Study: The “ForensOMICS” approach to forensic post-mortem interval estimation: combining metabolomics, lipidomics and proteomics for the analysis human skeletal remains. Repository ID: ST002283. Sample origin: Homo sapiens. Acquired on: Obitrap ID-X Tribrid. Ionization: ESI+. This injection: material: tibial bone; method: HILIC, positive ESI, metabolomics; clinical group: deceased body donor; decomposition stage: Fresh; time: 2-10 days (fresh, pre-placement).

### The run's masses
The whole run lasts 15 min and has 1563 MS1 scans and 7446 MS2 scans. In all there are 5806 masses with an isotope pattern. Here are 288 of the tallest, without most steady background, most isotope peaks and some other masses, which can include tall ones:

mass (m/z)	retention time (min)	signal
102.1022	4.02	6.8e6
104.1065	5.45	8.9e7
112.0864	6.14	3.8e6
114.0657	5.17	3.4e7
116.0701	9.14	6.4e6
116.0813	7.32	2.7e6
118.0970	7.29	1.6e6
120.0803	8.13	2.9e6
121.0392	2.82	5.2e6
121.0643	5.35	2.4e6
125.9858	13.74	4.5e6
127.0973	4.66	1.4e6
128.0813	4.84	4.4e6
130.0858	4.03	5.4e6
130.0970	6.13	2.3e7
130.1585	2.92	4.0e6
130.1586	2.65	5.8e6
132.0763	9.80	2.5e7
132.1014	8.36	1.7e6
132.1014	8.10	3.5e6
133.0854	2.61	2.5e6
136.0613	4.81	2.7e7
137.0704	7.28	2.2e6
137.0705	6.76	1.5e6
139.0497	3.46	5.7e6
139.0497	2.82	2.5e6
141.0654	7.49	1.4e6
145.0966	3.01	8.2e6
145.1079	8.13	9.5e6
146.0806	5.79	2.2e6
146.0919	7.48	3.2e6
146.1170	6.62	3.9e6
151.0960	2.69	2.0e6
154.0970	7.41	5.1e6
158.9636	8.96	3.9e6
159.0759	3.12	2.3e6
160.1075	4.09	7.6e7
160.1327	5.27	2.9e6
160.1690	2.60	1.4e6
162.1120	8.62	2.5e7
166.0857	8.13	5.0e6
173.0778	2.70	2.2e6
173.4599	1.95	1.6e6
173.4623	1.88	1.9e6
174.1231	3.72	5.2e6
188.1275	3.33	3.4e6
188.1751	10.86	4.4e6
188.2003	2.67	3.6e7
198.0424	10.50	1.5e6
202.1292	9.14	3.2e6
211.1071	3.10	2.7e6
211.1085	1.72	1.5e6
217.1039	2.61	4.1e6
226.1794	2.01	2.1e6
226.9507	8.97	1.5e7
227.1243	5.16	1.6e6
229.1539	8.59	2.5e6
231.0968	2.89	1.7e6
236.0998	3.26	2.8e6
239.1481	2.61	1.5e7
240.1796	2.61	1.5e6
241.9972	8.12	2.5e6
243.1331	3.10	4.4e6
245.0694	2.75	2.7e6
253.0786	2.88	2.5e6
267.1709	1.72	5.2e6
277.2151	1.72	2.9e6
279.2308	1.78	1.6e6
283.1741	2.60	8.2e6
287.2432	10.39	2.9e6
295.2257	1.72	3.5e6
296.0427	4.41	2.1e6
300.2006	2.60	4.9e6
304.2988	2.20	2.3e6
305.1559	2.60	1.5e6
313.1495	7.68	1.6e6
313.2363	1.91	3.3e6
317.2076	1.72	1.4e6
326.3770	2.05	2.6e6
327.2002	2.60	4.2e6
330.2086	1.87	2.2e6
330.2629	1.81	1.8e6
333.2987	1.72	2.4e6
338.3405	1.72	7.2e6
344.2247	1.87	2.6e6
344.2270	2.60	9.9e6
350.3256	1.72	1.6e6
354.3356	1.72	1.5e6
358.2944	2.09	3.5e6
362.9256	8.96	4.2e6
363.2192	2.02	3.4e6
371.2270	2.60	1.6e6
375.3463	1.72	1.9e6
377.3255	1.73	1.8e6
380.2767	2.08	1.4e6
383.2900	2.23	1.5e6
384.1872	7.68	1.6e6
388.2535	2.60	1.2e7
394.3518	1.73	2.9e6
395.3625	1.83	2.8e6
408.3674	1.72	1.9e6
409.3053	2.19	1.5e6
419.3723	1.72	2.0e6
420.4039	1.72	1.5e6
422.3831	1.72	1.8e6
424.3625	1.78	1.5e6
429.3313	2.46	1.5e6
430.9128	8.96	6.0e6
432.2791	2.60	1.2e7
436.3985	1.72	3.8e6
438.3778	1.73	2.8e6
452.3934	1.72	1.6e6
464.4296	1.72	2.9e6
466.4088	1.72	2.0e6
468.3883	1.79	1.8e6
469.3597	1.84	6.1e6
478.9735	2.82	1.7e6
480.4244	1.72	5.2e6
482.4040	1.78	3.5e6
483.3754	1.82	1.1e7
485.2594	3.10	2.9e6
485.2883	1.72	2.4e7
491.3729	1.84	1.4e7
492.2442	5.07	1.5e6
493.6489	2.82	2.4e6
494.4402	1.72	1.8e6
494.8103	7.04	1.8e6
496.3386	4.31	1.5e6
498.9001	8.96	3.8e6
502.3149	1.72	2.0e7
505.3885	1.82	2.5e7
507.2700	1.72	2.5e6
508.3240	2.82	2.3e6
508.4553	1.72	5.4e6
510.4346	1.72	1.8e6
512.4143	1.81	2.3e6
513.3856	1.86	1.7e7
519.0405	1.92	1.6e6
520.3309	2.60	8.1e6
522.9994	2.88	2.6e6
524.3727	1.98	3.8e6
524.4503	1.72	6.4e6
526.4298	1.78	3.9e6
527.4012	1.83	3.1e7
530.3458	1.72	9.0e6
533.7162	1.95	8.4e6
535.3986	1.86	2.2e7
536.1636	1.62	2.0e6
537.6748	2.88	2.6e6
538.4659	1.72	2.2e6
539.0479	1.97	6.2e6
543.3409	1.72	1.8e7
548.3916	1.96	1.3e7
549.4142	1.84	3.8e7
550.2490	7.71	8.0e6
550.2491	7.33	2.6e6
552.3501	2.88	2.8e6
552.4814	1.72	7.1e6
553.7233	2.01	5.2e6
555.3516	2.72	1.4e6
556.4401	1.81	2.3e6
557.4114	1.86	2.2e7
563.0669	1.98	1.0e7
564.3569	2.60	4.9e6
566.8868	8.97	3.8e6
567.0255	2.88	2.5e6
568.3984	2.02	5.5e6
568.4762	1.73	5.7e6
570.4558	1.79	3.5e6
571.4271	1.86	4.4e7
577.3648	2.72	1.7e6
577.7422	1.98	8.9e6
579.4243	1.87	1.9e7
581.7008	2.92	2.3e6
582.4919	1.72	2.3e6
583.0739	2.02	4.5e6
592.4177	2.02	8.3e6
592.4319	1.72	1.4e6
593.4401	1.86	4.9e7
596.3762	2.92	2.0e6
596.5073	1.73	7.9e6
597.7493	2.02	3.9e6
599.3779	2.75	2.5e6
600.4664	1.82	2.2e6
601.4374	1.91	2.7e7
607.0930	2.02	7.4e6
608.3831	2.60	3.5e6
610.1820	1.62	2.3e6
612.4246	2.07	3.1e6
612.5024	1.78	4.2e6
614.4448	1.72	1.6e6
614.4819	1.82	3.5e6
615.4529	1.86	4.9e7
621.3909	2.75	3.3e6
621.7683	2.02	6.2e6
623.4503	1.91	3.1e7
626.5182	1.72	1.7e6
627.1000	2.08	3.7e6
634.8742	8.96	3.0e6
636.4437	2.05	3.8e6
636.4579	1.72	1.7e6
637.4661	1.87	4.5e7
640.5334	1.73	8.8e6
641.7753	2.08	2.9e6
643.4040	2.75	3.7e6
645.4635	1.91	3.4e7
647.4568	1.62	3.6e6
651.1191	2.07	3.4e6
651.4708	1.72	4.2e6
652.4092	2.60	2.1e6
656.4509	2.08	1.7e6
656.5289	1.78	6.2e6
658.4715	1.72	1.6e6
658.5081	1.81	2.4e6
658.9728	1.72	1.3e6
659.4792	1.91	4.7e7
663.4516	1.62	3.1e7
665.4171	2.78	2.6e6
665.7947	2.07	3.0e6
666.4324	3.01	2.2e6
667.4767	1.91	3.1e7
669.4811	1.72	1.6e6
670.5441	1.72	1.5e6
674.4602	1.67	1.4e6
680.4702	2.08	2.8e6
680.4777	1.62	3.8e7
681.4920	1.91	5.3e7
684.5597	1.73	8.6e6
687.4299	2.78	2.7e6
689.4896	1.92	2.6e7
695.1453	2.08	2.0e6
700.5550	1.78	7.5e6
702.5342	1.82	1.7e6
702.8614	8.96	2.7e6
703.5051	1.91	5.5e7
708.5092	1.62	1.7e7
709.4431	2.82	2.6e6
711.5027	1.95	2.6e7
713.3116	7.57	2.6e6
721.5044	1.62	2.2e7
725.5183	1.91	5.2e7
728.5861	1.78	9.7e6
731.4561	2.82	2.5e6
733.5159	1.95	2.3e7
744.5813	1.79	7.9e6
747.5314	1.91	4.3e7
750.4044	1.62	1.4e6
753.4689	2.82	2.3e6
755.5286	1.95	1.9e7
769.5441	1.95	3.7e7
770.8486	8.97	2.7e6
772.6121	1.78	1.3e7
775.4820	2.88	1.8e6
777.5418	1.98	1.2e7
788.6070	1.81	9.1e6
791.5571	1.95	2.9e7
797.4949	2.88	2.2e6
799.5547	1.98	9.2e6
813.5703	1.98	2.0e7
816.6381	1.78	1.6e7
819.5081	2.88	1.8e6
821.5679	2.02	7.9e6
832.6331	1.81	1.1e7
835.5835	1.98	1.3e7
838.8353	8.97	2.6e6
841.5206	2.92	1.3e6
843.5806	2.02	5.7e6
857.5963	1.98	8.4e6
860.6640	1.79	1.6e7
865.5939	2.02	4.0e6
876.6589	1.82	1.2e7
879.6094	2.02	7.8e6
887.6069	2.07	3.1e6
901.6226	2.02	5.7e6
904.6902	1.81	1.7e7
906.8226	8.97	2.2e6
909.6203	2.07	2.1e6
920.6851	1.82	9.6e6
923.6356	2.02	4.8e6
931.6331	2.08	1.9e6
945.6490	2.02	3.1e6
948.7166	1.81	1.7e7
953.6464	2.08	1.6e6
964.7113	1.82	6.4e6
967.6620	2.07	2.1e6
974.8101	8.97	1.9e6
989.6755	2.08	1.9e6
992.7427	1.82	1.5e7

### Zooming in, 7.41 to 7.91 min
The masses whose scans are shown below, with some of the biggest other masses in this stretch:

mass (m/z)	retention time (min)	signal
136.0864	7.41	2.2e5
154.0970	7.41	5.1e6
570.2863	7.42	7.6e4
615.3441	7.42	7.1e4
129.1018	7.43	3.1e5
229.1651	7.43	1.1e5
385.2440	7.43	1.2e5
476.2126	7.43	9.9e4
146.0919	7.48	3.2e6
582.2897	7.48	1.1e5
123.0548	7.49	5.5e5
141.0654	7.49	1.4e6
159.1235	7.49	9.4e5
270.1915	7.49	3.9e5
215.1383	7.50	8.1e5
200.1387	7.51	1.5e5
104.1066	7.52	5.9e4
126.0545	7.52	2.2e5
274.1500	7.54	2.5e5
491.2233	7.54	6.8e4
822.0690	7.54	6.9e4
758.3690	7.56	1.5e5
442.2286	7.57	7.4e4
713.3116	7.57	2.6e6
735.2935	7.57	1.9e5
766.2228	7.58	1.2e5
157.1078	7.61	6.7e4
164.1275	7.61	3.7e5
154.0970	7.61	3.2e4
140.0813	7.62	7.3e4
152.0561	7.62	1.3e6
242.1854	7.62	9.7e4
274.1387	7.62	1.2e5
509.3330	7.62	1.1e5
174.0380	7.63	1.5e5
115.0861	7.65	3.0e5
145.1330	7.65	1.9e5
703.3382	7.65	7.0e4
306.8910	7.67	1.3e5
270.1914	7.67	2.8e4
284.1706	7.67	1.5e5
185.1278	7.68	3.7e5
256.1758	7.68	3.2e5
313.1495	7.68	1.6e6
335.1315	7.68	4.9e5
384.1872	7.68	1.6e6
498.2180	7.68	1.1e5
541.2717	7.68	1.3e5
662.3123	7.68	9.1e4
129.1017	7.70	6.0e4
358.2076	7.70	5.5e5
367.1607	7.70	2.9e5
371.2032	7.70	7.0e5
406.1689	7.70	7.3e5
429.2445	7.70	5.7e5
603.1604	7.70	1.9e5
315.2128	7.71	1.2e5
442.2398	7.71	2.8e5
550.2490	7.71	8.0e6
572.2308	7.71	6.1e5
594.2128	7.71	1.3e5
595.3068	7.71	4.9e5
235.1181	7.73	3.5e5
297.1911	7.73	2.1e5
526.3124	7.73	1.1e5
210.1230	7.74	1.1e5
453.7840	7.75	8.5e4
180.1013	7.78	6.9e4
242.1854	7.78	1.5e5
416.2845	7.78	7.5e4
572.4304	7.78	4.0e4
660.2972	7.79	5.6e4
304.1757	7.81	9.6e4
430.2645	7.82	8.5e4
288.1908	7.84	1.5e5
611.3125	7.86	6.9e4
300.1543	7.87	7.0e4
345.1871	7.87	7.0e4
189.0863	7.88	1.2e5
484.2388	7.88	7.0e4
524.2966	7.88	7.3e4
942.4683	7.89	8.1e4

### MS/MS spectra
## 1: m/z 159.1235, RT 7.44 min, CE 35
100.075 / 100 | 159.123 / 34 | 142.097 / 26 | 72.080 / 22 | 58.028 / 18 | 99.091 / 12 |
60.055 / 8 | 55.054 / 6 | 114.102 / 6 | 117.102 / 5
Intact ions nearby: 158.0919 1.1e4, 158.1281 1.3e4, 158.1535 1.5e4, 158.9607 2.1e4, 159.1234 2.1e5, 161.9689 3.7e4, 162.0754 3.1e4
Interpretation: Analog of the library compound (C=CC(=O)NCCCCN=C(N)N); mass difference -26.0157, -C2H2. (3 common, 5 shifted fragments) Formula C6H14N4O, [M+H]+. Likely change: C2H2 fewer. The link is tentative.
Annotated peaks: 58.028 C2H4NO+ loss of C4H11N3 | 72.080 C4H10N+ loss of C2H5N3O | 99.091 C5H11N2+ loss of CH4N2O | 100.075 C5H10NO+ loss of CH5N3 | 114.102 C5H12N3+ loss of CH3NO | 117.102 C5H13N2O+ loss of CH2N2 | 142.097 C6H12N3O+ loss of NH3 | 159.123 C6H15N4O+ (precursor)

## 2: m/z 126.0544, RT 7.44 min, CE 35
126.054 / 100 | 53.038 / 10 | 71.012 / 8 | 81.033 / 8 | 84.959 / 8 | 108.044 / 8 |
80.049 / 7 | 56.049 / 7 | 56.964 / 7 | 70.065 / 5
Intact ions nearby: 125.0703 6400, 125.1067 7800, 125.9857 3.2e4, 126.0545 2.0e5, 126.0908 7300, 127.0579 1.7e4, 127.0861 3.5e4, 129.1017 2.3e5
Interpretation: Likely formula C6H7NO2 ([M+H]+, ion C6H8NO2+). Confidence 0.79.
Annotated peaks: 53.038 C4H5+ loss of C2H3NO2 | 56.049 C3H6N+ loss of C3H2O2 | 70.065 C4H8N+ loss of C2O2 | 71.012 C3H3O2+ loss of C3H5N | 80.049 C5H6N+ loss of CH2O2 | 81.033 C5H5O+ loss of CH3NO | 108.044 C6H6NO+ loss of H2O | 126.054 C6H8NO2+ (precursor)
Ranked candidates for C6H7NO2 [M+H]+: 7-methyl-4H-1,4-oxazepin-5-one, CC1=CC(=O)NC=CO1 (9%) | 2-methyl-4H-1,4-oxazepin-5-one, CC1=CNC(=O)C=CO1 (6%) | Cc1occc(=O)c1N (in silico) (4%) | 2-methyl-1,4-oxazepin-6-ol, CC1=CN=CC(O)=CO1 (3%) | Cc1c(N)occc1=O (in silico) (3%) | not listed (75%)

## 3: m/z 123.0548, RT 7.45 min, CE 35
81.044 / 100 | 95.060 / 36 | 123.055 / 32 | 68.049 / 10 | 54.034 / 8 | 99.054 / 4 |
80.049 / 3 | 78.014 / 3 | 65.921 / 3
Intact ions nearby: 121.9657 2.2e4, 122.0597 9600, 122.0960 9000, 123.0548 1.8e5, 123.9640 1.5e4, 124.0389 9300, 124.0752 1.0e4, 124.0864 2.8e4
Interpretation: Ion formula C6H7N2O+; adduct and structure open. Confidence 1.00.
Annotated peaks: 54.034 C3H4N+ loss of C3H3NO | 68.049 C4H6N+ loss of C2HNO | 81.044 C4H5N2+ loss of C2H2O | 95.060 C5H7N2+ loss of CO | 123.055 C6H7N2O+ (precursor)

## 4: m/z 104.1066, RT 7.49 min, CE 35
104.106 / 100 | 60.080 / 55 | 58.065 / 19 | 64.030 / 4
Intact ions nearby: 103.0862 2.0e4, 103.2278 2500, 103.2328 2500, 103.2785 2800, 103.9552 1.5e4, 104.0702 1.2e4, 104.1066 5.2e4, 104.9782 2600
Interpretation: Ion formula C5H14NO+; adduct and structure open. Confidence 1.00.
Annotated peaks: 58.065 C3H8N+ loss of C2H6O | 60.080 C3H10N+ loss of C2H4O | 104.106 C5H14NO+ (precursor)

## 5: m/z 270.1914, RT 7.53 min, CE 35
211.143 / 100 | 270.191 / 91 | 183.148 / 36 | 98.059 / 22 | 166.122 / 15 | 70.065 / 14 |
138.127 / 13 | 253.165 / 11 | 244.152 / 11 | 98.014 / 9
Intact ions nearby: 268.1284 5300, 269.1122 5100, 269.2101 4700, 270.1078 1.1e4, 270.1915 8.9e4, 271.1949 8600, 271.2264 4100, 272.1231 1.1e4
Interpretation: Likely formula C12H23N5O2 ([M+H]+, ion C12H24N5O2+). Confidence 0.96.
Annotated peaks: 70.065 C4H8N+ | 98.059 C5H8NO+ loss of C7H16N4O | 138.127 C9H16N+ loss of C3H8N4O2 | 166.122 C10H16NO+ loss of C2H8N4O | 183.148 C10H19N2O+ loss of C2H5N3O | 211.143 C11H19N2O2+ loss of CH5N3 | 253.165 C12H21N4O2+ loss of NH3 | 270.191 C12H24N5O2+ (precursor)
Ranked candidates for C12H23N5O2 [M+H]+: cyclo(L-Leu-Arg), CC(C)CC1NC(=O)C(CCCNC(=N)N)NC1=O (44%) | CCC(C)C1NC(=O)C(CCCNC(=N)N)NC1=O (in silico) (7%) | not listed (49%)

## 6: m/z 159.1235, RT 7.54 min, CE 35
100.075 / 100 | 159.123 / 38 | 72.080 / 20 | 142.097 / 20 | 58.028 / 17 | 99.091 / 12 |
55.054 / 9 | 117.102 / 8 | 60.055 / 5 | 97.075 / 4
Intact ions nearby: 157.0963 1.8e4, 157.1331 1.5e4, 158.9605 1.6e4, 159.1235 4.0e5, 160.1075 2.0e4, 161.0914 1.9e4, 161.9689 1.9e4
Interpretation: Level 3: related to the [M+H]+ ion of a known compound, CCCCC(=O)NCCCCN=C(N)N, with -C4H8 (-56.0626 Da). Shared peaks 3, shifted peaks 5. So [M+H]+ of C6H14N4O. The formula is firmer than the structure.
Annotated peaks: 58.028 C2H4NO+ loss of C4H11N3 | 72.080 C4H10N+ loss of C2H5N3O | 97.075 C5H9N2+ loss of CH6N2O | 99.091 C5H11N2+ loss of CH4N2O | 100.075 C5H10NO+ loss of CH5N3 | 117.102 C5H13N2O+ loss of CH2N2 | 142.097 C6H12N3O+ loss of NH3 | 159.123 C6H15N4O+ (precursor)

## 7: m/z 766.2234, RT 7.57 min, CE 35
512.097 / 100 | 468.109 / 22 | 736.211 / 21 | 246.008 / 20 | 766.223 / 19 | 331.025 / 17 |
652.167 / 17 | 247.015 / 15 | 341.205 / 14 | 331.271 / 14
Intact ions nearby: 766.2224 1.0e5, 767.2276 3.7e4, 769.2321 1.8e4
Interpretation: Neutral losses: CH2O to 736.211.

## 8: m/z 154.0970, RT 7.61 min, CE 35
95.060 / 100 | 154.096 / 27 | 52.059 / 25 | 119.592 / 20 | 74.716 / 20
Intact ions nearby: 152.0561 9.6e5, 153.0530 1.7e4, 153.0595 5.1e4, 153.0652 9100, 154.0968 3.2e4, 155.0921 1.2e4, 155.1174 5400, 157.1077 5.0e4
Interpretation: Likely formula C7H11N3O ([M+H]+, ion C7H12N3O+). A better scan would help confirm this. Confidence 0.92.
Annotated peaks: 95.060 C5H7N2+ loss of C2H5NO | 154.096 C7H12N3O+ (precursor)
Ranked candidates for C7H11N3O [M+H]+: N-Acetylhistamine, CC(=O)NCCc1c[nH]cn1 (30%) | not listed (70%)

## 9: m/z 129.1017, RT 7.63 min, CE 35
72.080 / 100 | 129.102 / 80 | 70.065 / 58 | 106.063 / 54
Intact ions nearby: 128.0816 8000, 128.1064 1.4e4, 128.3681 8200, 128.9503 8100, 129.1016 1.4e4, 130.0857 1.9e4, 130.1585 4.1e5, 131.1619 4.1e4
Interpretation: Likely formula C6H12N2O ([M+H]+, ion C6H13N2O+). Confidence 0.76.
Annotated peaks: 70.065 C4H8N+ loss of C2H5NO | 72.080 C4H10N+ loss of C2H3NO | 129.102 C6H13N2O+ (precursor)
Ranked candidates for C6H12N2O [M+H]+: DMPU, CN1CCCN(C)C1=O (11%) | not listed (89%)

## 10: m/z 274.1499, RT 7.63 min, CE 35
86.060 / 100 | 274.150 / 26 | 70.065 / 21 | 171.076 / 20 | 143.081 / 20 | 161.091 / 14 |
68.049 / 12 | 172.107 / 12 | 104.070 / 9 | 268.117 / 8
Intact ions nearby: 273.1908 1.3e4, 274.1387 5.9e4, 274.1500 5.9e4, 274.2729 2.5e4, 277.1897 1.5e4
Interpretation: Tentative composition C10H20N5O4+. Confidence 0.82. The spectrum may be mixed.
Annotated peaks: 68.049 C4H6N+ | 70.065 C4H8N+ | 86.060 C4H8NO+ loss of C6H12N4O3 | 104.070 C4H10NO2+ loss of C6H10N4O2 | 143.081 C6H11N2O2+ loss of C4H9N3O2 | 161.091 C6H13N2O3+ loss of C4H7N3O | 171.076 C7H11N2O3+ loss of C3H9N3O | 172.107 C7H14N3O2+ loss of C3H6N2O2 | 274.150 C10H20N5O4+ (precursor)

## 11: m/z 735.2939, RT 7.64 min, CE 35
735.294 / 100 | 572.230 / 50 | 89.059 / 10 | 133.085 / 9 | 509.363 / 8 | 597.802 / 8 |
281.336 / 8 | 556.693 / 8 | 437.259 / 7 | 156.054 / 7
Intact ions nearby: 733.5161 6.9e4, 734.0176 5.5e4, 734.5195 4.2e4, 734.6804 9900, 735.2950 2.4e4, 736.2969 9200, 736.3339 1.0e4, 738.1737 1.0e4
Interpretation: Not annotated.

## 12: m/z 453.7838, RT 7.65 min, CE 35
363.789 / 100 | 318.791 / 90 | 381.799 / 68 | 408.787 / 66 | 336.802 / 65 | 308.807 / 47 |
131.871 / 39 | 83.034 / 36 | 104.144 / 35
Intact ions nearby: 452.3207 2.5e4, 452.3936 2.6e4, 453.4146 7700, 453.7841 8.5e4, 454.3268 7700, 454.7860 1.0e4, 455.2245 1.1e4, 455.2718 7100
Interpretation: Reads as inorganic or metal-containing ion. Confidence 0.65.

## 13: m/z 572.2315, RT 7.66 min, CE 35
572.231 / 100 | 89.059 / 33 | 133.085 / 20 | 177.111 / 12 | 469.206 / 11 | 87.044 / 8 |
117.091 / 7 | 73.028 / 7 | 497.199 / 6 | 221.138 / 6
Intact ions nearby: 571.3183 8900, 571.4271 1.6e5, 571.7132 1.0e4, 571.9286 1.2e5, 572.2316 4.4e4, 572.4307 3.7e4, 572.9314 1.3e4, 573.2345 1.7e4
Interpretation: Likely formula C25H35N5O9 ([M+Na]+, ion C25H35N5NaO9+). A better scan would help confirm this. Confidence 0.84. The spectrum may be mixed.
Annotated peaks: 73.028 C3H5O2+ | 87.044 C4H7O2+ | 89.059 C4H9O2+ | 117.091 C6H13O2+ | 133.085 C6H13O3+ | 177.111 C8H17O4+ | 469.206 C24H29N4O6+ | 497.199 C23H30N4NaO7+ loss of C2H5NO2 | 572.231 C25H35N5NaO9+ (precursor)

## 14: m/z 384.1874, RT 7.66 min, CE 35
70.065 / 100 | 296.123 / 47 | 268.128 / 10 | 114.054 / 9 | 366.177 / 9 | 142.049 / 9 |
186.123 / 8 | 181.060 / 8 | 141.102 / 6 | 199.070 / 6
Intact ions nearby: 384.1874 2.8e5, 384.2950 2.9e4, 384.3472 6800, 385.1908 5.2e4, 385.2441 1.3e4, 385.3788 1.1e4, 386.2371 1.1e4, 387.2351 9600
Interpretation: Likely formula C16H25N5O6 ([M+H]+, ion C16H26N5O6+). Confidence 0.82.
Annotated peaks: 70.065 C4H8N+ | 114.054 C5H8NO2+ | 141.102 C7H13N2O+ | 142.049 C6H8NO3+ | 181.060 C8H9N2O3+ | 186.123 C8H16N3O2+ loss of C8H10N2O4 | 199.070 C8H11N2O4+ loss of C8H15N3O2 | 268.128 C12H18N3O4+ loss of C4H8N2O2 | 296.123 C13H18N3O5+ loss of C3H8N2O | 366.177 C16H24N5O5+ loss of H2O
Ranked candidates for C16H25N5O6 [M+H]+: CC(NC(=O)C1CCCN1C(=O)CNC(=O)C1CC(O)CN1C=O)C(N)=O (in silico) (19%) | not listed (81%)

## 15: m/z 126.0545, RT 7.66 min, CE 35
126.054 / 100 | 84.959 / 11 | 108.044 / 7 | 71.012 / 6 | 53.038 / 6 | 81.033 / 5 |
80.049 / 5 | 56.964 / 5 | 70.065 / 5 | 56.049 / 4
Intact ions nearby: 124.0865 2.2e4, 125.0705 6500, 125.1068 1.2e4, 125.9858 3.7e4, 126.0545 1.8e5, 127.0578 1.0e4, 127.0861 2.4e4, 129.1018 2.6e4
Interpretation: Likely formula C6H7NO2 ([M+H]+, ion C6H8NO2+). Confidence 0.79.
Annotated peaks: 53.038 C4H5+ loss of C2H3NO2 | 56.049 C3H6N+ loss of C3H2O2 | 70.065 C4H8N+ loss of C2O2 | 71.012 C3H3O2+ loss of C3H5N | 80.049 C5H6N+ loss of CH2O2 | 81.033 C5H5O+ loss of CH3NO | 108.044 C6H6NO+ loss of H2O | 126.054 C6H8NO2+ (precursor)
Ranked candidates for C6H7NO2 [M+H]+: 7-methyl-4H-1,4-oxazepin-5-one, CC1=CC(=O)NC=CO1 (9%) | 2-methyl-4H-1,4-oxazepin-5-one, CC1=CNC(=O)C=CO1 (6%) | Cc1occc(=O)c1N (in silico) (4%) | 2-methyl-1,4-oxazepin-6-ol, CC1=CN=CC(O)=CO1 (3%) | Cc1c(N)occc1=O (in silico) (3%) | not listed (75%)

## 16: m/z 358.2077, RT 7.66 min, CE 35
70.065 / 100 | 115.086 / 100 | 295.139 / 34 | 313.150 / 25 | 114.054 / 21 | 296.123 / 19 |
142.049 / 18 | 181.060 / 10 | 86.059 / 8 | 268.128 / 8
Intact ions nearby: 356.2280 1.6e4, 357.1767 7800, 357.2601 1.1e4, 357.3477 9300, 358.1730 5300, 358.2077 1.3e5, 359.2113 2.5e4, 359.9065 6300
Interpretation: Tentative composition C15H28N5O5+. A better scan would help confirm this. Confidence 0.70.
Annotated peaks: 70.065 C4H8N+ | 86.059 C4H8NO+ | 114.054 C5H8NO2+ | 115.086 C5H11N2O+ | 142.049 C6H8NO3+ | 181.060 C8H9N2O3+ loss of C7H19N3O2 | 268.128 C12H18N3O4+ loss of C3H10N2O | 295.139 C13H19N4O4+ | 313.150 C13H21N4O5+ loss of C2H7N

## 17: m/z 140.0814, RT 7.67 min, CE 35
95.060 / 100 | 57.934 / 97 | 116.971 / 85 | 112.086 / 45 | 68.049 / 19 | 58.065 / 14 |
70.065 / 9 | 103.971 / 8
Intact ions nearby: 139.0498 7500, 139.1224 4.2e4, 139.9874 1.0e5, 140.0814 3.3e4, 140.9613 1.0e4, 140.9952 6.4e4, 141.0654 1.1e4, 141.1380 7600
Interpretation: Likely formula C6H9N3O ([M+H]+, ion C6H10N3O+). The spectrum may be mixed.

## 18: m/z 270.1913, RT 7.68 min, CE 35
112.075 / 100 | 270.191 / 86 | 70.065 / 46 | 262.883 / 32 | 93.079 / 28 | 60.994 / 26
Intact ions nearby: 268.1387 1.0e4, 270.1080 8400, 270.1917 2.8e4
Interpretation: Likely formula C12H23N5O2 ([M+H]+, ion C12H24N5O2+). A better scan would help confirm this. Confidence 0.81.
Annotated peaks: 70.065 C4H8N+ | 112.075 C6H10NO+ loss of C6H14N4O | 270.191 C12H24N5O2+ (precursor)

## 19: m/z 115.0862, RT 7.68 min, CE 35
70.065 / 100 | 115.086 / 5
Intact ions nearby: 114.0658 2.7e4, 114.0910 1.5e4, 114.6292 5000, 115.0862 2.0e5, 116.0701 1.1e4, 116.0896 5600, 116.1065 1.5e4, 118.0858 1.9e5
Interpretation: Likely formula C5H10N2O ([M+H]+, ion C5H11N2O+). Confidence 0.72. Likely class: Carboxylic acids and derivatives. A better scan would help confirm this.
Annotated peaks: 70.065 C4H8N+ loss of CH3NO | 115.086 C5H11N2O+ (precursor)
Ranked candidates for C5H10N2O [M+H]+: prolinamide, NC(=O)C1CCCN1 (26%) | 3-aminopiperidin-2-one, NC1CCCNC1=O (3%) | not listed (71%)

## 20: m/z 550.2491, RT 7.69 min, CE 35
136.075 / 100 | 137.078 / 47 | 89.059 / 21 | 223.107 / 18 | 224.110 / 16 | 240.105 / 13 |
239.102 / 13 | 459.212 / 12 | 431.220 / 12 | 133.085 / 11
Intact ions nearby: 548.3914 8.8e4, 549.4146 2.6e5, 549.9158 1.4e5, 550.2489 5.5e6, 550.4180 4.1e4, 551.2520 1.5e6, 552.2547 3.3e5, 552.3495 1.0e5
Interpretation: Appears at about the same time as scan 13, and the two masses fit one molecule, C25H35N5O9, as [M+Na]+ there and [M+H]+ here. That would make the ion C25H36N5O9+.
Annotated peaks: 89.059 C4H9O2+ | 133.085 C6H13O3+ | 136.075 C8H10NO+ | 223.107 C11H15N2O3+ | 239.102 C11H15N2O4+

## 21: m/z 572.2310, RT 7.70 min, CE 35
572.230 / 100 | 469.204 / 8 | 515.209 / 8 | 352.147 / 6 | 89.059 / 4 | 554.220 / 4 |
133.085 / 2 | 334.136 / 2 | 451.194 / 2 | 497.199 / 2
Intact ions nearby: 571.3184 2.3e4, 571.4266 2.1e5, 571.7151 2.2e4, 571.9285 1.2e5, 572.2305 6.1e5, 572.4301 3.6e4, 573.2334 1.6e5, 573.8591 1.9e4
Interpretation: Likely formula C25H35N5O9 ([M+Na]+, ion C25H35N5NaO9+). Confidence 0.88.
Annotated peaks: 89.059 C4H9O2+ | 133.085 C6H13O3+ | 334.136 C14H21N3NaO5+ | 352.147 C14H23N3NaO6+ | 497.199 C23H30N4NaO7+ loss of C2H5NO2 | 554.220 C25H33N5NaO8+ loss of H2O | 572.230 C25H35N5NaO9+ (precursor)

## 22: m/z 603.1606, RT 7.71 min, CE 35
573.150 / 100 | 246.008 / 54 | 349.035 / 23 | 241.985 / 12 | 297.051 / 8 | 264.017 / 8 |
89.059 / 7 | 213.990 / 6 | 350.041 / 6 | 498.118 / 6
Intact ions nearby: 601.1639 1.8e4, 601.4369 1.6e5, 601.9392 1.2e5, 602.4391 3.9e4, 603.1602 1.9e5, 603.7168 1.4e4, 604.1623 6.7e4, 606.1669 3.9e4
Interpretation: Neutral losses: CH2O to 573.150.

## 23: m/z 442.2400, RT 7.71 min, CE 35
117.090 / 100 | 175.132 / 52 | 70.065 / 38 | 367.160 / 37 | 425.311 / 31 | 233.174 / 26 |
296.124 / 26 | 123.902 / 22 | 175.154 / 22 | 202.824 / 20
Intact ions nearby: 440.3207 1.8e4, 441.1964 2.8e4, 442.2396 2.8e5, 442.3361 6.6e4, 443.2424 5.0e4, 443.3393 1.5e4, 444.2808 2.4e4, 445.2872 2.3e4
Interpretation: No confident match or formula.

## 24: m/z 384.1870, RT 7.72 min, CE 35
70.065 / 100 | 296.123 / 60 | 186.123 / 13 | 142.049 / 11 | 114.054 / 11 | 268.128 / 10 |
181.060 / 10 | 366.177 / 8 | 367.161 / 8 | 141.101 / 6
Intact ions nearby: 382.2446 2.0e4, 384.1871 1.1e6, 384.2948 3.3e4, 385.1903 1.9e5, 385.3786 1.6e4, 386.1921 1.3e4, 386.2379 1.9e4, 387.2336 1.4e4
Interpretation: Likely formula C16H25N5O6 ([M+H]+, ion C16H26N5O6+). Confidence 0.82.
Annotated peaks: 70.065 C4H8N+ | 114.054 C5H8NO2+ | 141.101 C7H13N2O+ | 142.049 C6H8NO3+ | 181.060 C8H9N2O3+ | 186.123 C8H16N3O2+ loss of C8H10N2O4 | 268.128 C12H18N3O4+ loss of C4H8N2O2 | 296.123 C13H18N3O5+ loss of C3H8N2O | 366.177 C16H24N5O5+ loss of H2O
Ranked candidates for C16H25N5O6 [M+H]+: CC(NC(=O)C1CCCN1C(=O)CNC(=O)C1CC(O)CN1C=O)C(N)=O (in silico) (19%) | not listed (81%)

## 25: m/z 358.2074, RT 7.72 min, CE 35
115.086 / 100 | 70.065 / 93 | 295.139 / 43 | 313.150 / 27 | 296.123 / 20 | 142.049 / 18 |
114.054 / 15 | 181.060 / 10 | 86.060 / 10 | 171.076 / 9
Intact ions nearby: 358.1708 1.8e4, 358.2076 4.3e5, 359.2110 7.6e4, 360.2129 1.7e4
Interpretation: Tentative composition C15H28N5O5+. A better scan would help confirm this. Confidence 0.70.
Annotated peaks: 70.065 C4H8N+ | 86.060 C4H8NO+ | 114.054 C5H8NO2+ | 115.086 C5H11N2O+ | 142.049 C6H8NO3+ | 171.076 C7H11N2O3+ loss of C8H17N3O2 | 181.060 C8H9N2O3+ loss of C7H19N3O2 | 295.139 C13H19N4O4+ | 313.150 C13H21N4O5+ loss of C2H7N

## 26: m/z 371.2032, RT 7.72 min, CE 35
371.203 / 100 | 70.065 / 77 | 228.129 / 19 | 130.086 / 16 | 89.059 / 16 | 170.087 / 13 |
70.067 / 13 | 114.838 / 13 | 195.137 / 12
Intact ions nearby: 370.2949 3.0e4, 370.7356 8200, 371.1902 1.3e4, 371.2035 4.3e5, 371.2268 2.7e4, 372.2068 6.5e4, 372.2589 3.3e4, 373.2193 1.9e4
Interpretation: Not annotated.

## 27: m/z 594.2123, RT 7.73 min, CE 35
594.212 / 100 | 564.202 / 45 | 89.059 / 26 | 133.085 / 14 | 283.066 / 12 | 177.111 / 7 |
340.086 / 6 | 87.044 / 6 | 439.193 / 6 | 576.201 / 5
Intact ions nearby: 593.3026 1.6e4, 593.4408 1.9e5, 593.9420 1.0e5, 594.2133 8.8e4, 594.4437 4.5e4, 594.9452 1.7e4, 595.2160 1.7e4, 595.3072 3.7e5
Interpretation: Comes out with scan 13, and together they fit one molecule, C25H35N5O9, as [M+Na]+ there and [M+2Na-H]+ here. From this scan alone: Not annotated. The spectrum may be mixed.

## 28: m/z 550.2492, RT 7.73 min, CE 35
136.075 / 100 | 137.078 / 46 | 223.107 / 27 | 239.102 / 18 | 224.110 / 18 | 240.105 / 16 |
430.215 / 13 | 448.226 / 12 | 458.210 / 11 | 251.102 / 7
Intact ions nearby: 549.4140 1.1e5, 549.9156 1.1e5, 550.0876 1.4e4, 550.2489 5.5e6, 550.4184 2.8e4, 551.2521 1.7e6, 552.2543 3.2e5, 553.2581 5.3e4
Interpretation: Appears at about the same time as scan 13, and together they fit one molecule, C25H35N5O9, as [M+Na]+ there and [M+H]+ here. The ion is then C25H36N5O9+.
Annotated peaks: 136.075 C8H10NO+ | 223.107 C11H15N2O3+ | 239.102 C11H15N2O4+ | 251.102 C12H15N2O4+ | 430.215 C19H32N3O8+ loss of C6H4N2O | 458.210 C20H32N3O9+ loss of C5H4N2

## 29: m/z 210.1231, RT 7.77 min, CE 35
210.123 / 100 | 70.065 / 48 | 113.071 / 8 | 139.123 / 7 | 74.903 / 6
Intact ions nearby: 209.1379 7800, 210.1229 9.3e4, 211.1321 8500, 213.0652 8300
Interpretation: Likely formula C10H15N3O2 ([M+H]+, ion C10H16N3O2+). Confidence 0.74. Likely class: Carboxylic acids and derivatives.
Annotated peaks: 70.065 C4H8N+ loss of C6H8N2O2 | 113.071 C5H9N2O+ loss of C5H7NO | 139.123 C8H15N2+ loss of C2HNO2 | 210.123 C10H16N3O2+ (precursor)

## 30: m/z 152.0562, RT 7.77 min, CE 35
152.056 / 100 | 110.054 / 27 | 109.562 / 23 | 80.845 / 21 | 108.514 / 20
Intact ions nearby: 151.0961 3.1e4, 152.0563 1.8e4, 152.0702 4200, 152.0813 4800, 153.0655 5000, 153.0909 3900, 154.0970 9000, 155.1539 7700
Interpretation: Ion formula C5H6N5O+; adduct and structure open. A better scan would help confirm this.

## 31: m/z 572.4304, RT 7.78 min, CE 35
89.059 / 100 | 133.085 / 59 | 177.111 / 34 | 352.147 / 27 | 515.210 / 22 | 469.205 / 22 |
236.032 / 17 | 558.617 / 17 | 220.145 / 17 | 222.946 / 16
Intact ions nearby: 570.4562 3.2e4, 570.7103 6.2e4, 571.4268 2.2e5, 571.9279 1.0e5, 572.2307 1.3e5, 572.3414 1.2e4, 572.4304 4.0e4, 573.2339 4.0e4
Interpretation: Not annotated. The spectrum may be mixed.

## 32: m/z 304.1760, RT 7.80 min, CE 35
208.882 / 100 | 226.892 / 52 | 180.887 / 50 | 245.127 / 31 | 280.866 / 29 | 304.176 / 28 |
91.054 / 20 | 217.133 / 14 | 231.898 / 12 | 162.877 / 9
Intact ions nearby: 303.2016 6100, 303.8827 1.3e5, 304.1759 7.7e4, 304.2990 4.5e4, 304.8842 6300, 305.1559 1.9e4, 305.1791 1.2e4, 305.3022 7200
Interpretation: No confident match or formula. The spectrum may be mixed.

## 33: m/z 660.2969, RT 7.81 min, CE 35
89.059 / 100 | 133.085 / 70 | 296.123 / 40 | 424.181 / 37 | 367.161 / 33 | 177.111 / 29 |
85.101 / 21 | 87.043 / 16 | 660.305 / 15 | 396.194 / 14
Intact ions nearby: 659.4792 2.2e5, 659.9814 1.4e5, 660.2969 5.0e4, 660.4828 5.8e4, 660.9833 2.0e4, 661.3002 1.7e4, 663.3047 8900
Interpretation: No confident match or formula. The spectrum may be mixed.

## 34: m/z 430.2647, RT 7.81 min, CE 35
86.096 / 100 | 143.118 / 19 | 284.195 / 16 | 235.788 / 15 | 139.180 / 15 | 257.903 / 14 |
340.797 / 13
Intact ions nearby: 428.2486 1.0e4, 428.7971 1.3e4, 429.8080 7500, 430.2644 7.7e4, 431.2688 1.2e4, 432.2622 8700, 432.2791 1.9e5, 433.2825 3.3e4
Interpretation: Tentative composition C19H36N5O6+. A better scan would help confirm this. Confidence 0.70.
Annotated peaks: 86.096 C5H12N+ | 143.118 C7H15N2O+ | 284.195 C14H26N3O3+ loss of C5H10N2O3

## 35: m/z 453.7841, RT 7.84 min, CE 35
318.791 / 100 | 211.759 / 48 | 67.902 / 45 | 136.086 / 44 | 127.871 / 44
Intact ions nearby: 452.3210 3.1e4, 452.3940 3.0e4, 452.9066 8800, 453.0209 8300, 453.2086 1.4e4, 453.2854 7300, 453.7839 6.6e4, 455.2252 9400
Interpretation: Reads as inorganic or metal-containing ion. Confidence 0.65.

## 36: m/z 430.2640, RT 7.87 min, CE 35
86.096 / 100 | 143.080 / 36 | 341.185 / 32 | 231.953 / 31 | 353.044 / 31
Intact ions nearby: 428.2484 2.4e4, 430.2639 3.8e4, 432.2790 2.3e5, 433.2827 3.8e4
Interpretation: Tentative composition C19H36N5O6+. A better scan would help confirm this. Confidence 0.70.
Annotated peaks: 86.096 C5H12N+ | 143.080 C6H11N2O2+

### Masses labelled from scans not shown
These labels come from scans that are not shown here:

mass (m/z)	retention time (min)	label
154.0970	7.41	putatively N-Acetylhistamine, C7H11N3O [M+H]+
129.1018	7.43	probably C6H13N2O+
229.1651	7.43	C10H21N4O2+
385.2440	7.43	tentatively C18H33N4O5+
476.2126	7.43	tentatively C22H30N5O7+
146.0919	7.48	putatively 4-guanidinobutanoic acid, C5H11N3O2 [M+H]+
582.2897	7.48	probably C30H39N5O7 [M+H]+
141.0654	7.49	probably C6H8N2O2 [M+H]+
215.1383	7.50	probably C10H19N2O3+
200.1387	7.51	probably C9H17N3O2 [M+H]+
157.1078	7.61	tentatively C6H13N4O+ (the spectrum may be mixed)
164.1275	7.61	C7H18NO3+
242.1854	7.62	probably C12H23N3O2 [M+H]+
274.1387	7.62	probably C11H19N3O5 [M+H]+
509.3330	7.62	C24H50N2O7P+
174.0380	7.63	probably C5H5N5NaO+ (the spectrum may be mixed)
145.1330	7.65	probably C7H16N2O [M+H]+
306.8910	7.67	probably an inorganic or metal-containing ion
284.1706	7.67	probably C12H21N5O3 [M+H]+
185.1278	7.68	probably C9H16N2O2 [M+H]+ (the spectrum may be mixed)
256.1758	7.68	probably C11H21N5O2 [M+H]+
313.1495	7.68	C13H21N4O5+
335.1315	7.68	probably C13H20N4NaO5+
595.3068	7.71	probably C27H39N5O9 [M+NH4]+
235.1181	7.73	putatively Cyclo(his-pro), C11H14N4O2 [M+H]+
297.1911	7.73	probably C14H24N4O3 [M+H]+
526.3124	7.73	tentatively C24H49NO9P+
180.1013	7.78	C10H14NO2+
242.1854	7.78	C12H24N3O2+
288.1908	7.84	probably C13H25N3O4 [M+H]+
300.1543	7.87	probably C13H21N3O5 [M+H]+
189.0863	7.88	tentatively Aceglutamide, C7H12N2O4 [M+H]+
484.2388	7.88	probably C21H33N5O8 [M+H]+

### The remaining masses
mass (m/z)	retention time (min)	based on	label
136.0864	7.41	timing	probably [M+H-H2O]+ of the molecule that gives 154.0970 (putatively N-Acetylhistamine)
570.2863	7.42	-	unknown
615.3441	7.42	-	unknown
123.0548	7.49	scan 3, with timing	probably [M+H-H2O]+ of the molecule that gives 141.0654 (C6H8N2O2)
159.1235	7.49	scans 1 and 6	probably C6H14N4O [M+H]+
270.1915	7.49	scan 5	probably C12H23N5O2 [M+H]+
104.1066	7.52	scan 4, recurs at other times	C5H14NO+ (perhaps background, or a peak's tail)
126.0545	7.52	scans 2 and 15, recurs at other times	probably C6H7NO2 [M+H]+ (perhaps background, or a peak's tail)
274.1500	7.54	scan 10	tentatively C10H20N5O4+ (the spectrum may be mixed)
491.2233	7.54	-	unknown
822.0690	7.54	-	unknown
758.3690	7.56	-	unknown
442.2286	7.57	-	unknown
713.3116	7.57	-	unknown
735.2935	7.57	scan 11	unknown
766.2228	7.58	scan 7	unknown
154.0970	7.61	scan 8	probably C7H11N3O [M+H]+
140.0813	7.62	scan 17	probably C6H9N3O [M+H]+ (the spectrum may be mixed)
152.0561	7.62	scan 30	probably C5H6N5O+
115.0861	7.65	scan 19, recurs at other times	probably C5H10N2O [M+H]+ (perhaps background, or a peak's tail)
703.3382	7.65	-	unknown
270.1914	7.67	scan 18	probably C12H23N5O2 [M+H]+
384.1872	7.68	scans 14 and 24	probably C16H25N5O6 [M+H]+
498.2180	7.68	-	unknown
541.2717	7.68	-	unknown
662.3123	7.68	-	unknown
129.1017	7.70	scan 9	probably C6H12N2O [M+H]+
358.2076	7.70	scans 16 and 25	tentatively C15H28N5O5+
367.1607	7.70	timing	probably [M+H-NH3]+ of the molecule that gives 384.1872 (C16H25N5O6)
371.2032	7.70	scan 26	unknown
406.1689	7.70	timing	probably [M+Na]+ of the molecule that gives 384.1872 (C16H25N5O6)
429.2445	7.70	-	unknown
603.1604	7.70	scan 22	unknown
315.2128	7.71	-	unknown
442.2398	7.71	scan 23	unknown
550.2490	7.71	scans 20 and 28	probably C25H35N5O9 [M+H]+
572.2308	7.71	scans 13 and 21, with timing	probably [M+Na]+ of the molecule that gives 550.2490 (C25H35N5O9)
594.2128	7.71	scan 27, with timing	probably [M+2Na-H]+ of the molecule that gives 550.2490 (C25H35N5O9)
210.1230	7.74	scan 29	probably C10H15N3O2 [M+H]+
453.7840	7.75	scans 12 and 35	probably an inorganic or metal-containing ion
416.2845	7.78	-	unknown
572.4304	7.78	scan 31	unknown
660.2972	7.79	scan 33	unknown
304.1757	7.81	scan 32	unknown
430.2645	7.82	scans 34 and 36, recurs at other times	tentatively C19H36N5O6+ (perhaps background, or a peak's tail)
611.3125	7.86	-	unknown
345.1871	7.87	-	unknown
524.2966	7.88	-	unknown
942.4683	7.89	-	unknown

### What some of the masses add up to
- At 7.41 min, 2 masses probably come from one molecule, putatively N-Acetylhistamine (C7H11N3O): 154.0970 [M+H]+ and 136.0864 [M+H-H2O]+.
- At 7.49 min, 2 masses probably come from one molecule, C6H8N2O2: 141.0654 [M+H]+ and 123.0548 [M+H-H2O]+.
- At 7.68 min, 3 masses probably come from one molecule, C16H25N5O6: 384.1872 [M+H]+, 406.1689 [M+Na]+ and 367.1607 [M+H-NH3]+.
- At 7.71 min, 3 masses probably come from one molecule, C25H35N5O9: 550.2490 [M+H]+, 572.2308 [M+Na]+ and 594.2128 [M+2Na-H]+.